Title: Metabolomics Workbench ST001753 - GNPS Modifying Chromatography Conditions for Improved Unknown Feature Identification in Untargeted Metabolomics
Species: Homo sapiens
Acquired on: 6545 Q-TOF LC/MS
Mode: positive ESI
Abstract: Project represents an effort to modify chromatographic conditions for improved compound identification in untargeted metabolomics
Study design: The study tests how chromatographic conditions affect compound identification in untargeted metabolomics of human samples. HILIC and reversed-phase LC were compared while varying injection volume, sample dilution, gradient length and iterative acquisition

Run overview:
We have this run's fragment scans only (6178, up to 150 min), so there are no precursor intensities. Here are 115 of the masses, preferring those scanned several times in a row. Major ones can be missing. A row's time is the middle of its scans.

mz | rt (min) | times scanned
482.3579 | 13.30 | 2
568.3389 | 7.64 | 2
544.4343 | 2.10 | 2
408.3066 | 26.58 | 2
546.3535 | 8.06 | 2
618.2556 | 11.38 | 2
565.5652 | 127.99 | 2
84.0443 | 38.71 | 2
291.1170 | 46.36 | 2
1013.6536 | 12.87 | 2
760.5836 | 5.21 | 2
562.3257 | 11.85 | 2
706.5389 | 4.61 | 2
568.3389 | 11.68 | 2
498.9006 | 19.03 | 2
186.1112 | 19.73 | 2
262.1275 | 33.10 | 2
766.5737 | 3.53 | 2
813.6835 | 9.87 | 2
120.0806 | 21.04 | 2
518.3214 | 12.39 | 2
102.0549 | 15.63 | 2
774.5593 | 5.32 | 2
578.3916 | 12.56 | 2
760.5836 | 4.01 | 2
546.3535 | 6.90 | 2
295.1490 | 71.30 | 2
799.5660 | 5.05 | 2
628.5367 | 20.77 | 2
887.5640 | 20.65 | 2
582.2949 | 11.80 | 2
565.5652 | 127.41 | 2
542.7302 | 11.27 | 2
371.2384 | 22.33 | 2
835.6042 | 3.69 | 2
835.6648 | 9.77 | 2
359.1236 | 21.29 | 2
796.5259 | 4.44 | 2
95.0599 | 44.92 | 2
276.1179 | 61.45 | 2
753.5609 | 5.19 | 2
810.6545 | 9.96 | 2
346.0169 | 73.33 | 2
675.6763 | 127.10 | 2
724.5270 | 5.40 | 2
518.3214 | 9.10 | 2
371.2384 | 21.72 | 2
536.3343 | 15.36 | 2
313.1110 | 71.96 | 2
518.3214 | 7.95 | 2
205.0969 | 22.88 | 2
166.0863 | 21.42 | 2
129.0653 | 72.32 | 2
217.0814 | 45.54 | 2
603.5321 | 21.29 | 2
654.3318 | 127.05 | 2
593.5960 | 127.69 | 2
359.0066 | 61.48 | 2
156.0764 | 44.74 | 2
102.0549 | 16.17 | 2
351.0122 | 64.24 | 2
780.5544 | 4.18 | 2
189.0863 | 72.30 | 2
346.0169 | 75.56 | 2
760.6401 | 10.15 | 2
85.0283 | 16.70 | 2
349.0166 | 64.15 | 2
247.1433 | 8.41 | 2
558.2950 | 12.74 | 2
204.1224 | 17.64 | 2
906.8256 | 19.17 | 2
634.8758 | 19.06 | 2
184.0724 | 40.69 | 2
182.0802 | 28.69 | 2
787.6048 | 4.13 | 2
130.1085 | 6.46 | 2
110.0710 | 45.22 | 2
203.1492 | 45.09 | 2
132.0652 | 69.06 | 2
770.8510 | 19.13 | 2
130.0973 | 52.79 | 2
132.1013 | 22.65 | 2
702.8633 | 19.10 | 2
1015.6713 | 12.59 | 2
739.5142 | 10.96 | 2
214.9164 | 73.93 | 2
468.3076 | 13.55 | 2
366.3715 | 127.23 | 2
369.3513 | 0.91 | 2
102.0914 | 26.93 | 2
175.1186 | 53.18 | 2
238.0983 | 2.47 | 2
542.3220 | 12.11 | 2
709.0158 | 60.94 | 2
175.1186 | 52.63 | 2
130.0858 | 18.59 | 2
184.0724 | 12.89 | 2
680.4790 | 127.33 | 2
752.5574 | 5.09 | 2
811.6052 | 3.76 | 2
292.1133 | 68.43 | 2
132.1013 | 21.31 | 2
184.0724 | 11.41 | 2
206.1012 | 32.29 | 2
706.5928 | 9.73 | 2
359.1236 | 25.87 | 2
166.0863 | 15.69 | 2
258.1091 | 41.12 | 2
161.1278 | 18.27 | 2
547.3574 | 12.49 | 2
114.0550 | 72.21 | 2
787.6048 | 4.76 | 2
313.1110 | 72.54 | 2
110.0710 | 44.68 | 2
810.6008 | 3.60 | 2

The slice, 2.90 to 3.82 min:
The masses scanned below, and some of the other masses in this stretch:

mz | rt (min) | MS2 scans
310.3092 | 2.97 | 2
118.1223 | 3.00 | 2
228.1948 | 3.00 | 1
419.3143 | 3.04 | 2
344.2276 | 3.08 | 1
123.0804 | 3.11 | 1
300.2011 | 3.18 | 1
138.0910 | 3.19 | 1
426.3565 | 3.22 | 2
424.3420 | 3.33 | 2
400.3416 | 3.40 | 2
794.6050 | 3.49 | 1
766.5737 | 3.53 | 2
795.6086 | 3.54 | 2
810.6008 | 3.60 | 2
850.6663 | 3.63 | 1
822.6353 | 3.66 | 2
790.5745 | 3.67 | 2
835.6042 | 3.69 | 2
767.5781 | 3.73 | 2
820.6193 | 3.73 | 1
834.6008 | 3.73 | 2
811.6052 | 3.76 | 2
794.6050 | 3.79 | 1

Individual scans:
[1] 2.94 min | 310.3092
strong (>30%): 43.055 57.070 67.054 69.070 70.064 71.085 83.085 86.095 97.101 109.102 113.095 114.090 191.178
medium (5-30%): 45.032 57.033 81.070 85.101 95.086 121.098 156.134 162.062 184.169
Assigned ions: 109.102 C8H13+, 97.101 C7H13+, 83.085 C6H11+, 71.085 C5H11+, 69.070 C5H9+, 57.070 C4H9+. A weak lead: FA 20:1 amide, C20H39NO, [M+H]+. (p = 0.58)

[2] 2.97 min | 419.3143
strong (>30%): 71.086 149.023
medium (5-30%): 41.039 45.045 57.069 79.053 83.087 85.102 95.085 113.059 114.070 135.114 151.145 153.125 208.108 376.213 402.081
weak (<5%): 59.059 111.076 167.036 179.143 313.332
By mass alone: 95.085 C7H11+, 85.102 C6H13+, 79.053 C6H7+, 71.086 C5H11+, 57.069 C4H9+. No formula scored well. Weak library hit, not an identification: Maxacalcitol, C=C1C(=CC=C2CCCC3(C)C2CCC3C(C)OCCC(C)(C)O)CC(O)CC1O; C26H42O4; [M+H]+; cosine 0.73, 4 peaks.

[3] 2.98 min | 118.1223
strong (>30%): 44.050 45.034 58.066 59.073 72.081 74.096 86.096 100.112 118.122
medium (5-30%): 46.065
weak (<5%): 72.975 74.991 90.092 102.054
Precursor loses H2O to 100.112, CH4O to 86.096, C2H6O to 72.081. Likely N,N-Diethylethanolamine, CCN(CC)CCO (C6H15NO, [M+H]+). (p = 0.78).
Candidates for C6H15NO [M+H]+, with the chance of each:
N,N-Diethylethanolamine, CCN(CC)CCO, p=0.78
not listed, p=0.22

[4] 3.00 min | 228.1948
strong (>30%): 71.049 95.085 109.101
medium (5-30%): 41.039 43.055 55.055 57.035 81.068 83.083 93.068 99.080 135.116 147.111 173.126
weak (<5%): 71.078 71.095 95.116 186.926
Fragments: 135.116 C10H15+, 109.101 C8H13+, 95.085 C7H11+, 71.049 C4H7O+, 55.055 C4H7+, 43.055 C3H7+. Composition C13H26NO2+; not identified further. (p = 0.99)

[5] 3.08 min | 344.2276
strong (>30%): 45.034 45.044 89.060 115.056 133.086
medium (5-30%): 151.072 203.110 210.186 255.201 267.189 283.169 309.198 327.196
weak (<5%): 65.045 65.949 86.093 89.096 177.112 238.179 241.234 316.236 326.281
Tentative composition C14H34NO8+. This spectrum alone may not be enough to confirm it. (p = 0.53).
Candidates for C14H30O8 [M+NH4]+, with the chance of each:
heptaethylene glycol, OCCOCCOCCOCCOCCOCCOCCO, p=0.42
not listed, p=0.58

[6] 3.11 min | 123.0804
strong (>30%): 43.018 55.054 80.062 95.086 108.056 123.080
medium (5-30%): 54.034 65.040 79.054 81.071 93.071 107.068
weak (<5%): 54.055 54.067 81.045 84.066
Fragments: 95.086 C7H11+, 79.054 C6H7+, 55.054 C4H7+, 43.018 C2H3O+. Composition C8H11O+; not identified further. (p = 0.97).
Candidates for C8H10O [M+H]+, with the chance of each:
3-ethenyl-2-methylcyclopent-2-en-1-one, C=CC1=C(C)C(=O)CC1, p=0.12
2,4-dimethylcyclohexa-2,5-dien-1-one, CC1=CC(C)C=CC1=O, p=0.09
2-ethylcyclohexa-2,5-dien-1-one, CCC1=CCC=CC1=O, p=0.06
not listed, p=0.73

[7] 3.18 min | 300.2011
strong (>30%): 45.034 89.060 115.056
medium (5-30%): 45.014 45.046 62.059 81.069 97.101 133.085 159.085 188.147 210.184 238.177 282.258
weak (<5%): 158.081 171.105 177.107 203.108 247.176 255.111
By mass alone: 97.101 C7H13+, 89.060 C4H9O2+, 81.069 C6H9+, 62.059 C2H8NO+, 45.034 C2H5O+. No formula scored well. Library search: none.

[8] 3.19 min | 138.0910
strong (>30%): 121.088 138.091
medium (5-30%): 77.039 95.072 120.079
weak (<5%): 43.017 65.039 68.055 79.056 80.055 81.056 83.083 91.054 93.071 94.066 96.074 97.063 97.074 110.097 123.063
Tentative composition C8H12NO+. This spectrum alone may not be enough to confirm it. (p = 0.84).
Candidates, with the chance of each:
2,4,6-Trimethylpyridine 1-oxide, Cc1cc(C)[n+]([O-])c(C)c1 as [M+H]+, p=0.18
1-hydroxy-2,4,5-trimethylpyridin-1-ium, Cc1cc(C)[n+](O)cc1C as [M]+, p=0.09
1-hydroxy-2,3,6-trimethylpyridin-1-ium, Cc1ccc(C)[n+](O)c1C as [M]+, p=0.07
1-hydroxy-2,3,4-trimethylpyridin-1-ium, Cc1cc[n+](O)c(C)c1C as [M]+, p=0.05
2,3,5-trimethyl-1-oxidopyridin-1-ium, Cc1cc(C)c(C)[n+]([O-])c1 as [M+H]+, p=0.03
not listed, p=0.58

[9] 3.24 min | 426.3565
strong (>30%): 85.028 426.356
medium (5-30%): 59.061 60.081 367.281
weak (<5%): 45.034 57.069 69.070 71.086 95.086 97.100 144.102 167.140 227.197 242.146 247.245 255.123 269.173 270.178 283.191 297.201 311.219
Fragment formulas: 144.102 C7H14NO2+, 85.028 C4H5O2+, 60.081 C3H10N+, 45.034 C2H5O+. Composition C25H48NO4+; not identified further. (p = 1.00) Class: Fatty Acyls.

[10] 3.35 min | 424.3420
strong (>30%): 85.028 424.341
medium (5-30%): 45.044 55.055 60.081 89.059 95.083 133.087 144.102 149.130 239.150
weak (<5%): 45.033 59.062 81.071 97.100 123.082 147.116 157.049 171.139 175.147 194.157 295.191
Composition C25H46NO4+; not identified further. (p = 0.99)

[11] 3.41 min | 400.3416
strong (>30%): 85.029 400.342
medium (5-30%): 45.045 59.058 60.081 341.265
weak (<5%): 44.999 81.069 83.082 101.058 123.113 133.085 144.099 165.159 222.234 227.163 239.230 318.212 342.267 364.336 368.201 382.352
Fragment formulas: 85.029 C4H5O2+, 60.081 C3H10N+. Level 3: CAR 16:0 | C23H45NO4 | [M+H]+.

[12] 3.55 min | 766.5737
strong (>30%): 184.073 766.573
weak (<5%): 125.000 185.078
Composition C44H81NO7P+; not identified further. (p = 0.99)

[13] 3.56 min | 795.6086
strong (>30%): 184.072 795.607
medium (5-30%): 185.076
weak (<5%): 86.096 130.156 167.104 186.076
Probably PC O-38:5, C46H84NO7P, as [M+H]+. The selected precursor is its M+1 isotope peak. (p = 0.90)

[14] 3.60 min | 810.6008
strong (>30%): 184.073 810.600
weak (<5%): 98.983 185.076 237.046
Probably PC 38:4, C46H84NO8P, as [M+H]+. (p = 0.83)

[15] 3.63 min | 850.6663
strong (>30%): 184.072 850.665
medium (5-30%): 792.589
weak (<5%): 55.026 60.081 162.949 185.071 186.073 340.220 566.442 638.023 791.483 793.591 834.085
Peaks explained: 792.589 C46H83NO7P+, 184.072 C5H15NO4P+. ether phosphatidylcholine; PC O-42:5; C50H92NO7P; [M+H]+.

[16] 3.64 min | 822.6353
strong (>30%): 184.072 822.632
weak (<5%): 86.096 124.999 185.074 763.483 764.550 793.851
[M+H]+ of PC O-40:5, C48H88NO7P (rule-based lipid annotation).

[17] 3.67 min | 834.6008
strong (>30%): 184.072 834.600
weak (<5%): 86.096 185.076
[M+H]+ of PC 40:6, C48H84NO8P. (p = 0.98)

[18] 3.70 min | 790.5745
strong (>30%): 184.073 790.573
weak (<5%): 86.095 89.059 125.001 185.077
[M+H]+ of PC O-38:7, C46H80NO7P (rule-based lipid annotation).

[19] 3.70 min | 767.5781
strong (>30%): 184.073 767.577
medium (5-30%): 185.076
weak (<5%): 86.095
Tentative composition C44H81NO7P+. The selected precursor is its M+1 isotope peak. (p = 0.83)

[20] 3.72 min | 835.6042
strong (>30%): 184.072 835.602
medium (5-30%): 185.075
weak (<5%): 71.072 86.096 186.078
Probably PC 40:6, C48H84NO8P, as [M+H]+. The selected precursor is its M+1 isotope peak. (p = 0.85)

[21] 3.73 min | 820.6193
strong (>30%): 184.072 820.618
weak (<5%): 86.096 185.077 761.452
Likely formula C48H86NO7P ([M+H]+, ion C48H87NO7P+). (p = 0.85) Class: Glycerophospholipids.

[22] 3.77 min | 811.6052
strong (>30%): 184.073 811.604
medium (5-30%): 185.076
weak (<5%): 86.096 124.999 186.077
[M+H]+ of PC 38:4, C46H84NO8P. The selected precursor is its M+1 isotope peak. (p = 0.91)

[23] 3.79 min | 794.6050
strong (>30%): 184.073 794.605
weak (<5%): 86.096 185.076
Likely formula C46H84NO7P ([M+H]+, ion C46H85NO7P+). (p = 0.96)

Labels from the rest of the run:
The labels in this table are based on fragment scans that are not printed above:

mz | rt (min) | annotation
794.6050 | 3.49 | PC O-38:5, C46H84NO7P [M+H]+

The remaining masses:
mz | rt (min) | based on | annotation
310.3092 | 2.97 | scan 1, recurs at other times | tentatively FA 20:1 amide, C20H39NO [M+H]+ (perhaps background, or a peak's tail)
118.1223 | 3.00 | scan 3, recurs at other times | likely N,N-Diethylethanolamine, C6H15NO [M+H]+, usually a lab contaminant (perhaps background, or a peak's tail)
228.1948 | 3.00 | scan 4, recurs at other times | C13H26NO2+ (perhaps background, or a peak's tail)
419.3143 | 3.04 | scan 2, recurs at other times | no label (perhaps background, or a peak's tail)
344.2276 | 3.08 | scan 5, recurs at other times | tentatively C14H34NO8+ (perhaps background, or a peak's tail)
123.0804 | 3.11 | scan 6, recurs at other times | C8H11O+ (perhaps background, or a peak's tail)
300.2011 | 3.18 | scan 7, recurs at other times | no label (perhaps background, or a peak's tail)
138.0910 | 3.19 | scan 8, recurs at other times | tentatively C8H12NO+ (perhaps background, or a peak's tail)
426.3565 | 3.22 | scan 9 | C25H48NO4+
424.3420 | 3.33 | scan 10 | C25H46NO4+
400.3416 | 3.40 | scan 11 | CAR 16:0, C23H45NO4 [M+H]+
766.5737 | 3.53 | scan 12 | C44H81NO7P+
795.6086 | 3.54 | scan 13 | perhaps an isotope peak of C46H85NO7P+
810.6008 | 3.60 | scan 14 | likely PC 38:4, C46H84NO8P [M+H]+
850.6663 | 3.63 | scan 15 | PC O-42:5, C50H92NO7P [M+H]+
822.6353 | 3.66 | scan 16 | PC O-40:5, C48H88NO7P [M+H]+
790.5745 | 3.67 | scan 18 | PC O-38:7, C46H80NO7P [M+H]+
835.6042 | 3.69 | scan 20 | perhaps an isotope peak of C48H85NO8P+
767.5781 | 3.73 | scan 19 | perhaps an isotope peak of C44H81NO7P+
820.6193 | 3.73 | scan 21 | probably C48H86NO7P [M+H]+
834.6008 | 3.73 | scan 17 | PC 40:6, C48H84NO8P [M+H]+
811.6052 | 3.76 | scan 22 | perhaps an isotope peak of C46H85NO8P+
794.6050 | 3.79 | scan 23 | probably C46H84NO7P [M+H]+